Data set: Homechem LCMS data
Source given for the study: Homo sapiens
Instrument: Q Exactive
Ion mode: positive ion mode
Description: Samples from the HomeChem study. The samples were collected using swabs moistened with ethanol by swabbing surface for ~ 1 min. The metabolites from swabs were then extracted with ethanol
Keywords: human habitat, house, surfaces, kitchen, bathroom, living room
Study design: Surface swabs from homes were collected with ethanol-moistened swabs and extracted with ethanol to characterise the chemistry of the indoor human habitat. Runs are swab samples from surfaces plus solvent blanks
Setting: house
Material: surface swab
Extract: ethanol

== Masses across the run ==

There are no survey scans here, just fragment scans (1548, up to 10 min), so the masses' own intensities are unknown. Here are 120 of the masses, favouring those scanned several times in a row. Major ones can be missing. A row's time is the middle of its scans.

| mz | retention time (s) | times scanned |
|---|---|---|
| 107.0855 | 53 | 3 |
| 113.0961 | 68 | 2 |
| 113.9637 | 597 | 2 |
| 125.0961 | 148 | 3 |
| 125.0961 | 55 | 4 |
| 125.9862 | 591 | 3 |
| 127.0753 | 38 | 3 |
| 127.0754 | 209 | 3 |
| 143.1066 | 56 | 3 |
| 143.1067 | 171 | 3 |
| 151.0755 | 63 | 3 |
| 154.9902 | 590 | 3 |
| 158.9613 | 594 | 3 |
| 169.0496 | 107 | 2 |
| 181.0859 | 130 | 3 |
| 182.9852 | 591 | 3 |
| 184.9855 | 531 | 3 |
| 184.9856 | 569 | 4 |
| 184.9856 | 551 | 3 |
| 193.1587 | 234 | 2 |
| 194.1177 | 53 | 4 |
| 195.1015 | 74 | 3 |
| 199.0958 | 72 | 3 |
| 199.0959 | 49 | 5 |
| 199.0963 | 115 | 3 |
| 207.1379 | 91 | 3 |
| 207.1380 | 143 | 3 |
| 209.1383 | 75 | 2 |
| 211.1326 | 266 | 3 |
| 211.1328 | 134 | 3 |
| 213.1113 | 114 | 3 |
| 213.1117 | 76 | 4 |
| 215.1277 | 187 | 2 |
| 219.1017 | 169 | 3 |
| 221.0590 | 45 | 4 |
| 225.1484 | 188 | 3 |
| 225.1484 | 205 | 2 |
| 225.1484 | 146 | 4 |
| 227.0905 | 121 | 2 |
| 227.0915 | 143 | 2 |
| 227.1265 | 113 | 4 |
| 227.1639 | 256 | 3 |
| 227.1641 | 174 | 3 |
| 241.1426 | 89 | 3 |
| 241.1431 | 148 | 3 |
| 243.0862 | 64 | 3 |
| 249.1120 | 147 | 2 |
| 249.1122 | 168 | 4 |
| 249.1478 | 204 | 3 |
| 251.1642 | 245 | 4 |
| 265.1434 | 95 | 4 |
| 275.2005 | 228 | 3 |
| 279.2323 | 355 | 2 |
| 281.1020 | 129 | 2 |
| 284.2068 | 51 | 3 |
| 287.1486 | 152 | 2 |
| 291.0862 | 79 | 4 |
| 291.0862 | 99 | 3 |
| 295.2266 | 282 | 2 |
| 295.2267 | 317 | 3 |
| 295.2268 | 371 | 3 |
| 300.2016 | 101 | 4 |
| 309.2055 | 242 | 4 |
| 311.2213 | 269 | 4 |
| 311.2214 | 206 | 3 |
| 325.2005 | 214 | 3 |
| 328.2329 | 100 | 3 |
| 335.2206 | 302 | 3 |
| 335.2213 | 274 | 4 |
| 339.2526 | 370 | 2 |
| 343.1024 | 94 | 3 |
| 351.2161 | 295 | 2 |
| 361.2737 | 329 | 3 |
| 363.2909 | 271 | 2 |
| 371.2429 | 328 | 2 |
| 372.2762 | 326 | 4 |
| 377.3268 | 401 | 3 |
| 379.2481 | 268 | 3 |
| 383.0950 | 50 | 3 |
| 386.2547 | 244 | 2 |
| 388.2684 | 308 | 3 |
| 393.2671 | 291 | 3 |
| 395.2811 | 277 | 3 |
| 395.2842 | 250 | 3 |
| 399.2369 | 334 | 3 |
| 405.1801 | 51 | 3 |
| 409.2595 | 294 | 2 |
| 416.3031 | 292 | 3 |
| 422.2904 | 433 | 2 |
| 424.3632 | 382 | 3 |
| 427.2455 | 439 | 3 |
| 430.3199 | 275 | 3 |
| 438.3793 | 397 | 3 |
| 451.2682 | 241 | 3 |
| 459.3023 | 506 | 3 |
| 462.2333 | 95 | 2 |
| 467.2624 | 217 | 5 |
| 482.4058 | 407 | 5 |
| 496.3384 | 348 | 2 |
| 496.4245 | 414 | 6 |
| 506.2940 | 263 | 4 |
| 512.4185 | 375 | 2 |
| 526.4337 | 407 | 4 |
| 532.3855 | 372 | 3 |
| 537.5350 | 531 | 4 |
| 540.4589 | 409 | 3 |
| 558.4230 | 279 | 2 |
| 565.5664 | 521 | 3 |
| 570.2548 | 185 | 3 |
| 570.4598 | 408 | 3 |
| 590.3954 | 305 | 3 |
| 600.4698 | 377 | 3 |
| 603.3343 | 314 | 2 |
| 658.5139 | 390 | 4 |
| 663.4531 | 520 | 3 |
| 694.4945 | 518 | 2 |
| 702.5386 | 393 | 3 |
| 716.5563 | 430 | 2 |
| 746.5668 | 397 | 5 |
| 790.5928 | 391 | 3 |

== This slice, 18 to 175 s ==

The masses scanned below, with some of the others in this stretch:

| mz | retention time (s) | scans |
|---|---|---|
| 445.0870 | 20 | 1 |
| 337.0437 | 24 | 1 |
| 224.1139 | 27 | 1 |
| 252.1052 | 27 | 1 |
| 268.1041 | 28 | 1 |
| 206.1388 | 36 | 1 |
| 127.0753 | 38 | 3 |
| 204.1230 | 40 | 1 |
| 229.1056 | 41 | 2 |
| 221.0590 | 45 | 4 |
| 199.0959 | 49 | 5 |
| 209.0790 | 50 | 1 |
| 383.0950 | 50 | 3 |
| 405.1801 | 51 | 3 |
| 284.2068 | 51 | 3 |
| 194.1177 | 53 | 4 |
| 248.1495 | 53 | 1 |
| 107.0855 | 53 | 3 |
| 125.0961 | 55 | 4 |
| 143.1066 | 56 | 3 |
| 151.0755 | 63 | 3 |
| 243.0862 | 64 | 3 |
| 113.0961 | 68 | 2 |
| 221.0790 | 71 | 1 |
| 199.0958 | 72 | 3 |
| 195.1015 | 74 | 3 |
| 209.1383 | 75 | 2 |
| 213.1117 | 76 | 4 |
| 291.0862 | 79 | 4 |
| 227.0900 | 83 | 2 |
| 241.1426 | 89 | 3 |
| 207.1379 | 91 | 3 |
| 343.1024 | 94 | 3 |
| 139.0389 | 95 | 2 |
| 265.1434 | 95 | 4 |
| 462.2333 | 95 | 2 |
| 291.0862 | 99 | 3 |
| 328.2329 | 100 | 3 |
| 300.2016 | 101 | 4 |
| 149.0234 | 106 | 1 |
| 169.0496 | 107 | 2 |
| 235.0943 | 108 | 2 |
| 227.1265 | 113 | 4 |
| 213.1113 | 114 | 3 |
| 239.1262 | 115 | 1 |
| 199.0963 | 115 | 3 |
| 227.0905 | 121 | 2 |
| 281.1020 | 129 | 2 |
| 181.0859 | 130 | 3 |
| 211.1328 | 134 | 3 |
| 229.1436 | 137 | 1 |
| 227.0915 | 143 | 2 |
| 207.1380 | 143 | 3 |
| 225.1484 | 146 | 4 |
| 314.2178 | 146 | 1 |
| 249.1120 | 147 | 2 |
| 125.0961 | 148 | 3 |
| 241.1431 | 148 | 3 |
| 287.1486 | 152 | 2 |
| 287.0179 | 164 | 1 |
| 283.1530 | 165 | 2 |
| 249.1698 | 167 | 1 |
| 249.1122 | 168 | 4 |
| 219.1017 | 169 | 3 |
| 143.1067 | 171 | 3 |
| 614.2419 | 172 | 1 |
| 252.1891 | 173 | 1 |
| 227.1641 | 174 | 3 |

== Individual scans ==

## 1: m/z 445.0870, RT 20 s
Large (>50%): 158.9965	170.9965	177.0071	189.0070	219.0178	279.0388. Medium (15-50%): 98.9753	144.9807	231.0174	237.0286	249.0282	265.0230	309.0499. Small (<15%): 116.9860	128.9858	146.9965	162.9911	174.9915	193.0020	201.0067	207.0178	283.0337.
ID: Losses from the precursor: C6H10O5 to 283.0337, C6H12O6 to 265.0230. No confident formula. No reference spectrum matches.

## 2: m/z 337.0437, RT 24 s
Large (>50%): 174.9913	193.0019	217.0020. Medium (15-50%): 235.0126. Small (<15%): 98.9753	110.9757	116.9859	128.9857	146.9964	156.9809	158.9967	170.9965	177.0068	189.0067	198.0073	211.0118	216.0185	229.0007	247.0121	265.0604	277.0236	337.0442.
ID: Reads as metal adduct ion.

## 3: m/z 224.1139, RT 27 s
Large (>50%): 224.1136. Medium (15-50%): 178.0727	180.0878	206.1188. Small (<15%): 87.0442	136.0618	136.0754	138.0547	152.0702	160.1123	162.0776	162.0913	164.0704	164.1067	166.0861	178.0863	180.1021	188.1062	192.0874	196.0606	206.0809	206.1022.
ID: Ion formula probably C9H14N5O2+. This scan alone may not settle the call.

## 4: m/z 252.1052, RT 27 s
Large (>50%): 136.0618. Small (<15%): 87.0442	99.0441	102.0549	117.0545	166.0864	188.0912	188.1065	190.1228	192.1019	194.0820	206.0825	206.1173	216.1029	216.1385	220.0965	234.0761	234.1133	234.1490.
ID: No confident formula. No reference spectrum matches.

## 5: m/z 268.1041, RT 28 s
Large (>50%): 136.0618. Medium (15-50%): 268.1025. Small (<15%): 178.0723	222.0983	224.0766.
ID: Tentatively Adenosine, Nc1ncnc2c1ncn2C1OC(CO)C(O)C1O (C10H13N5O4, [M+H]+).
Candidates for C10H13N5O4 [M+H]+, with the chance of each: Adenosine, Nc1ncnc2c1ncn2C1OC(CO)C(O)C1O (0.68); something else (0.32)
Assigned peaks: 268.1025 = C10H14N5O4+ (precursor); 222.0983 = C9H12N5O2+ (CH2O2 lost); 178.0723 = C7H8N5O+ (C3H6O3 lost); 136.0618 = C5H6N5+ (C5H8O4 lost)

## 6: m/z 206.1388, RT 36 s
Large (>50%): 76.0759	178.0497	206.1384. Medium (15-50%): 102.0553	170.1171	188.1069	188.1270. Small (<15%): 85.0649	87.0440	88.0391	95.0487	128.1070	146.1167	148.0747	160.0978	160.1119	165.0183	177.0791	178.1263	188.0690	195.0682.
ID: Likely Dexpanthenol, CC(C)(CO)C(O)C(=O)NCCCO (C9H19NO4, [M+H]+).

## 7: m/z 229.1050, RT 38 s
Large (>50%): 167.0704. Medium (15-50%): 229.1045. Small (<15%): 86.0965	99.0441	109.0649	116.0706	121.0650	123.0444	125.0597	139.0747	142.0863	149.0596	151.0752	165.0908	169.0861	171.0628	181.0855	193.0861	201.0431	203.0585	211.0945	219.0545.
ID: C11H17O5+; most likely C11H16O5 as [M+H]+. No structure assigned.
Assigned peaks: 229.1045 = C11H17O5+ (precursor); 193.0861 = C11H13O3+ (2 H2O lost); 169.0861 = C9H13O3+ (C2H4O2 lost); 167.0704 = C9H11O3+ (C2H6O2 lost); 165.0908 = C10H13O2+ (CH2O2 + H2O lost); 149.0596 = C9H9O2+; 99.0441 = C5H7O2+ (C6H10O3 lost)

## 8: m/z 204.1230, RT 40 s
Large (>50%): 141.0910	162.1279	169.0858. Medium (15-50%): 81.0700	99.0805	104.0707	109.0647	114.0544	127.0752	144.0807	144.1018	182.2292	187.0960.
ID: Ion formula probably C9H18NO4+.
Assigned peaks: 187.0960 = C9H15O4+ (NH3 lost); 169.0858 = C9H13O3+ (H2O + NH3 lost); 141.0910 = C8H13O2+ (CH5NO2 lost); 127.0752 = C7H11O2+ (C2H7NO2 lost); 109.0647 = C7H9O+; 99.0805 = C6H11O+ (C3H7NO3 lost); 81.0700 = C6H9+ (C3H9NO4 lost)

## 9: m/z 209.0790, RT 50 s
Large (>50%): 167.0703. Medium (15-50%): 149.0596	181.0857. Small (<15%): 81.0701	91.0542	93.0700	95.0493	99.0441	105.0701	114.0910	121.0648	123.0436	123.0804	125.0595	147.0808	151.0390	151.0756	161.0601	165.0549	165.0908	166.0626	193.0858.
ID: Ion formula probably C9H14NaO4+. Another ion of the same compound would help confirm this.
Assigned peaks: 167.0703 = C9H11O3+; 151.0756 = C9H11O2+; 149.0596 = C9H9O2+; 125.0595 = C7H9O2+ (C2H5NaO2 lost); 123.0804 = C8H11O+ (CH3NaO3 lost); 123.0436 = C7H7O2+; 121.0648 = C8H9O+; 105.0701 = C8H9+; 99.0441 = C5H7O2+ (C4H7NaO2 lost); 95.0493 = C6H7O+ (C3H7NaO3 lost); 93.0700 = C7H9+ (C2H5NaO4 lost); 91.0542 = C7H7+

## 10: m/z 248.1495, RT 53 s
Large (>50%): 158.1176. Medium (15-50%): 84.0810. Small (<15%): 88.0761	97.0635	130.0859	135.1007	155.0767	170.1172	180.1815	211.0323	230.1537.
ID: Ion formula probably C11H22NO5+. This scan alone may not settle the call.
Assigned peaks: 170.1172 = C9H16NO2+ (C2H6O3 lost); 158.1176 = C8H16NO2+ (C3H6O3 lost); 135.1007 = C6H15O3+ (C5H7NO2 lost); 130.0859 = C6H12NO2+ (C5H10O3 lost); 88.0761 = C4H10NO+ (C7H12O4 lost); 84.0810 = C5H10N+ (C6H12O5 lost)

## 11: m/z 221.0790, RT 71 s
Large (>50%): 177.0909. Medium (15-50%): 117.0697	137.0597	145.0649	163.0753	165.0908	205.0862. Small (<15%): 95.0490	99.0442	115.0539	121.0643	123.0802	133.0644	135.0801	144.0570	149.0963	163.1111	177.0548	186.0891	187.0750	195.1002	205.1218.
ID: Ion formula probably C10H14NaO4+. This scan alone may not settle the call.
Assigned peaks: 163.0753 = C10H11O2+; 145.0649 = C10H9O+; 137.0597 = C8H9O2+ (C2H5NaO2 lost); 133.0644 = C9H9O+; 123.0802 = C8H11O+ (C2H3NaO3 lost); 121.0643 = C8H9O+ (C2H5NaO3 lost); 117.0697 = C9H9+; 115.0539 = C9H7+; 99.0442 = C5H7O2+ (C5H7NaO2 lost); 95.0490 = C6H7O+ (C4H7NaO3 lost)

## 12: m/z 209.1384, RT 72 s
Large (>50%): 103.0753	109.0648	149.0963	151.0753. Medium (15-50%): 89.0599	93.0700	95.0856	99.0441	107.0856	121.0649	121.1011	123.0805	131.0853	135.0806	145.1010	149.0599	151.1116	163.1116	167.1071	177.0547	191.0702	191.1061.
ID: Ion formula C9H21O5+; adduct and structure open.

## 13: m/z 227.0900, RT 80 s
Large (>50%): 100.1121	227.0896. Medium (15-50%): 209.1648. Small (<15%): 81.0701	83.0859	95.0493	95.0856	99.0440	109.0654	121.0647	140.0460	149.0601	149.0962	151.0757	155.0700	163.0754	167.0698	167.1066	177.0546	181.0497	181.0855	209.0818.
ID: Small ions: 155.0700 C8H11O3+, 151.0757 C9H11O2+, 121.0647 C8H9O+, 99.0440 C5H7O2+, 83.0859 C6H11+. No confident formula. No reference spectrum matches.

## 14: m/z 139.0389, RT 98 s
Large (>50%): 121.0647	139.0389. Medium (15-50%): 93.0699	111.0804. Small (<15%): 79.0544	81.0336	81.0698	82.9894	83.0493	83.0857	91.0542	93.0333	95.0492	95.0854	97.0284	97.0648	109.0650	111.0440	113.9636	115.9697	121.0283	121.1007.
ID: Ion formula C7H7O3+; adduct and structure open.

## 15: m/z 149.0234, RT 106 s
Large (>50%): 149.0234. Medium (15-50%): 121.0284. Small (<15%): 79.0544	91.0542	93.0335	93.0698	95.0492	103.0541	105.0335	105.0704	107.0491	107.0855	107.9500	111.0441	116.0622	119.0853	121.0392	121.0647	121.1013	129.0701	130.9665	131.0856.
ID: Ion formula C8H5O3+; adduct and structure open.

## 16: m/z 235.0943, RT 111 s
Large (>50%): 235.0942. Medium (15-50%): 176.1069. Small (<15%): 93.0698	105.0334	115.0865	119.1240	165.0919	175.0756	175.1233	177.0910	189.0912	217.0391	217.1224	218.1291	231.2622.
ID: Ion formula probably C11H16NaO4+. Another ion of the same compound would help confirm this.

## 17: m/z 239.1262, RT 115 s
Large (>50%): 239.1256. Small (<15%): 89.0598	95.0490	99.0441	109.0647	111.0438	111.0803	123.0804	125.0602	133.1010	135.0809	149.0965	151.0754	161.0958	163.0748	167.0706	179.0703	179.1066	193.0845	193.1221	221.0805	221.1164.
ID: C11H20NaO4+; most likely C11H20O4 as [M+Na]+. No structure assigned. This scan alone may not settle the call.
Assigned peaks: 239.1256 = C11H20NaO4+ (precursor); 179.1066 = C11H15O2+; 161.0958 = C11H13O+; 151.0754 = C9H11O2+; 149.0965 = C10H13O+; 133.1010 = C10H13+; 125.0602 = C7H9O2+; 123.0804 = C8H11O+; 111.0803 = C7H11O+ (C4H9NaO3 lost); 111.0438 = C6H7O2+; 109.0647 = C7H9O+; 99.0441 = C5H7O2+ (C6H13NaO2 lost); 95.0490 = C6H7O+; 89.0598 = C4H9O2+ (C7H11NaO2 lost)

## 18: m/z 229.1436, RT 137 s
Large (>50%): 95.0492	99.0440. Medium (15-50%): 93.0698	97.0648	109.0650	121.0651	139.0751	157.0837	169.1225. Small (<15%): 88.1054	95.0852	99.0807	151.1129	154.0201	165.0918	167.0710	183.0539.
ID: C12H21O4+; most likely C12H20O4 as [M+H]+. No structure assigned.
Assigned peaks: 169.1225 = C10H17O2+ (C2H4O2 lost); 167.0710 = C9H11O3+; 165.0918 = C10H13O2+; 139.0751 = C8H11O2+ (C4H10O2 lost); 121.0651 = C8H9O+; 109.0650 = C7H9O+ (C5H12O3 lost); 99.0807 = C6H11O+ (C6H10O3 lost); 99.0440 = C5H7O2+ (C7H14O2 lost); 97.0648 = C6H9O+ (C6H12O3 lost); 95.0852 = C7H11+ (C5H10O4 lost); 95.0492 = C6H7O+ (C6H14O3 lost); 93.0698 = C7H9+ (C5H12O4 lost)

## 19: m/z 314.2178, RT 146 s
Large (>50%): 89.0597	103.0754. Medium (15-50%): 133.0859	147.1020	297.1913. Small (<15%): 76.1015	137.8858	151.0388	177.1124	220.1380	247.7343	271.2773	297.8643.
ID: Likely hexaethylene glycol monomethyl ether, COCCOCCOCCOCCOCCOCCO (C13H28O7, [M+NH4]+). Likely class: Organooxygen compounds.
Candidates for C13H28O7 [M+NH4]+, with the chance of each: hexaethylene glycol monomethyl ether, COCCOCCOCCOCCOCCOCCO (0.80); something else (0.20)
Assigned peaks: 297.1913 = C13H29O7+ (NH3 lost); 147.1020 = C7H15O3+ (*CCOCCOCCOC); 133.0859 = C6H13O3+; 103.0754 = C5H11O2+ (*CCOCCOC); 89.0597 = C4H9O2+

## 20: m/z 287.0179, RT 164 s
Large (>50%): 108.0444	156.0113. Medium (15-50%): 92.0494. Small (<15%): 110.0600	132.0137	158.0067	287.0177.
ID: Small ions: 110.0600 C6H8NO+, 108.0444 C6H6NO+. No confident formula. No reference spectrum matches.

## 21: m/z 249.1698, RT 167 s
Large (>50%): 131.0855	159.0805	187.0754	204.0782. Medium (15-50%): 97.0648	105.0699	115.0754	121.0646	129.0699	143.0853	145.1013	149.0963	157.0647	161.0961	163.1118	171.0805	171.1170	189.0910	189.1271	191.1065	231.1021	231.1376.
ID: Ion formula probably C12H25O5+. The call may need more than this one scan.

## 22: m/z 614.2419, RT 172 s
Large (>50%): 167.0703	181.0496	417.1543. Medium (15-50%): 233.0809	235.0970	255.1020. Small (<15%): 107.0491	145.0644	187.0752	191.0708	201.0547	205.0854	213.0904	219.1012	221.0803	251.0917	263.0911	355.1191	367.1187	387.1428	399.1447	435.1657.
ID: Tentatively COc1cc(C(=O)C2COC(c3cc(OC)c(OC4OC(CO)C(O)C(O)C4O)c(OC)c3)C2CO)cc(OC)c1O or a related isomer (C28H36O14, [M+NH4]+).
Assigned peaks: 435.1657 = C22H27O9+ (C6H13NO5 lost); 417.1543 = C22H25O8+ (C6H15NO6 lost); 387.1428 = C21H23O7+; 263.0911 = C14H15O5+; 255.1020 = C16H15O3+; 251.0917 = C13H15O5+; 235.0970 = C13H15O4+; 233.0809 = C13H13O4+; 221.0803 = C12H13O4+; 219.1012 = C13H15O3+; 213.0904 = C14H13O2+; 205.0854 = C12H13O3+; 201.0547 = C12H9O3+; 187.0752 = C12H11O2+; 181.0496 = C9H9O4+; 167.0703 = C9H11O3+; 107.0491 = C7H7O+

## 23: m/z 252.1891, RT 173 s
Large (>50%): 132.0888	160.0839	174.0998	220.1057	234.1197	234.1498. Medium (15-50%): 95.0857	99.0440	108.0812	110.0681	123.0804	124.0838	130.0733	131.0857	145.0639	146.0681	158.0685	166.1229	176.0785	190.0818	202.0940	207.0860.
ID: No confident formula. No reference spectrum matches.

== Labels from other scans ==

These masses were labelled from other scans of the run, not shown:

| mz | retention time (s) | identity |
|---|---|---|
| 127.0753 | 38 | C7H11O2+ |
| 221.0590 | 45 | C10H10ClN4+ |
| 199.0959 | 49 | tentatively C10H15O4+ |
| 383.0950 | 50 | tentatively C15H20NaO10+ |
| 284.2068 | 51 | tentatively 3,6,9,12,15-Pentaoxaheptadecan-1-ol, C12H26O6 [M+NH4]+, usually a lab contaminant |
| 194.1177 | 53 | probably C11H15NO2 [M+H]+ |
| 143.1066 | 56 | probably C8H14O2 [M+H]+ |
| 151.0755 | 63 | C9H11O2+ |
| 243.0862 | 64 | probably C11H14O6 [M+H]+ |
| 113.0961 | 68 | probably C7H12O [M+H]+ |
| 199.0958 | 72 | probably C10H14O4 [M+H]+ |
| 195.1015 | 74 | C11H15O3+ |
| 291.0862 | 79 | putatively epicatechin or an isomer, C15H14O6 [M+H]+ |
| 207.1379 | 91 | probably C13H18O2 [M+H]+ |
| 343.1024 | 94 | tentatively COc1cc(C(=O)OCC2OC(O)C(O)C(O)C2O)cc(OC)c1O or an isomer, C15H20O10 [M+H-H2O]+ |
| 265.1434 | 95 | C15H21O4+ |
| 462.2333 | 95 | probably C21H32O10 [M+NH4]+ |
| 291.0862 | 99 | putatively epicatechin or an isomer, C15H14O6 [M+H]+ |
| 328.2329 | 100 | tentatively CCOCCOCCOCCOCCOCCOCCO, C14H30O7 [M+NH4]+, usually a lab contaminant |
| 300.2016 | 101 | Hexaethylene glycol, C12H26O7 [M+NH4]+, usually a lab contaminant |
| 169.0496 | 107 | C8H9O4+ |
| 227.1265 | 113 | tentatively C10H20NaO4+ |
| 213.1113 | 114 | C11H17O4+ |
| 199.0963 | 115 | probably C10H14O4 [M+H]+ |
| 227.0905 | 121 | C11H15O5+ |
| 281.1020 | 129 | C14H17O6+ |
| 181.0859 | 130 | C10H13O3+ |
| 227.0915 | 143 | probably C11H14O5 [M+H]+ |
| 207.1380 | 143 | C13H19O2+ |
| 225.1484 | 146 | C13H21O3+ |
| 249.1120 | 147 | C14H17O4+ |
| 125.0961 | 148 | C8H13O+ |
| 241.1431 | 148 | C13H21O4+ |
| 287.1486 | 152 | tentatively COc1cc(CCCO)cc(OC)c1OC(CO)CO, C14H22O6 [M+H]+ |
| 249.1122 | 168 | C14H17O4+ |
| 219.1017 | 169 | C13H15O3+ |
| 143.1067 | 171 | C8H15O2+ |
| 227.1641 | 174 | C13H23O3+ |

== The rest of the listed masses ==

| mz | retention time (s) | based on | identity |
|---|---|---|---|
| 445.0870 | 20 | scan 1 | no label |
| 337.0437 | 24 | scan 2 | probably a metal adduct ion |
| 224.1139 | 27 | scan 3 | tentatively C9H14N5O2+ |
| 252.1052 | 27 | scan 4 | no label |
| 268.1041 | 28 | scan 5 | tentatively Adenosine, C10H13N5O4 [M+H]+ |
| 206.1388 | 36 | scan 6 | likely Dexpanthenol, C9H19NO4 [M+H]+ |
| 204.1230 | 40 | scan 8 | tentatively C9H18NO4+ |
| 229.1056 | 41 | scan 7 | probably C11H16O5 [M+H]+ |
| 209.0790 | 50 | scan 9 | tentatively C9H14NaO4+ |
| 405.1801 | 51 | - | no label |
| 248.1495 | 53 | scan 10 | tentatively C11H22NO5+ |
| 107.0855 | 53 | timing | probably [M+H-2H2O]+ of the molecule that gives 143.1066 (C8H14O2) |
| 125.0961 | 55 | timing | probably [M+H-H2O]+ of the molecule that gives 143.1066 (C8H14O2) |
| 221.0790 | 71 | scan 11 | tentatively C10H14NaO4+ |
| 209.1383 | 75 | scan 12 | probably C9H21O5+ |
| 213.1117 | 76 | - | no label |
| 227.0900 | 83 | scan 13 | no label |
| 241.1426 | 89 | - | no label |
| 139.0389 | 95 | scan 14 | probably C7H7O3+ |
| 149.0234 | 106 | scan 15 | probably C8H5O3+ |
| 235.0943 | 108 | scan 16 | tentatively C11H16NaO4+ |
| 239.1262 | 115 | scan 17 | probably C11H20O4 [M+Na]+ |
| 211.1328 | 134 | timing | probably [M+H-H2O]+ of the molecule that gives 229.1436 (C12H20O4) |
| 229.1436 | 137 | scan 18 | probably C12H20O4 [M+H]+ |
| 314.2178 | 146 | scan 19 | likely hexaethylene glycol monomethyl ether, C13H28O7 [M+NH4]+, usually a lab contaminant |
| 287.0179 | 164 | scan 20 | no label |
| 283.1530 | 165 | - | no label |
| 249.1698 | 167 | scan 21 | tentatively C12H25O5+ |
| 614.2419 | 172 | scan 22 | tentatively COc1cc(C(=O)C2COC(c3cc(OC)c(OC4OC(CO)C(O)C(O)C4O)c(OC)c3)C2CO)cc(OC)c1O or an isomer, C28H36O14 [M+NH4]+ |
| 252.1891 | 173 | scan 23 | no label |

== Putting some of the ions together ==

- At 56 s, 3 masses probably come from one molecule, C8H14O2: 143.1066 [M+H]+, 125.0961 [M+H-H2O]+ and 107.0855 [M+H-2H2O]+.
- At 137 s, 2 masses probably come from one molecule, C12H20O4: 229.1436 [M+H]+ and 211.1328 [M+H-H2O]+.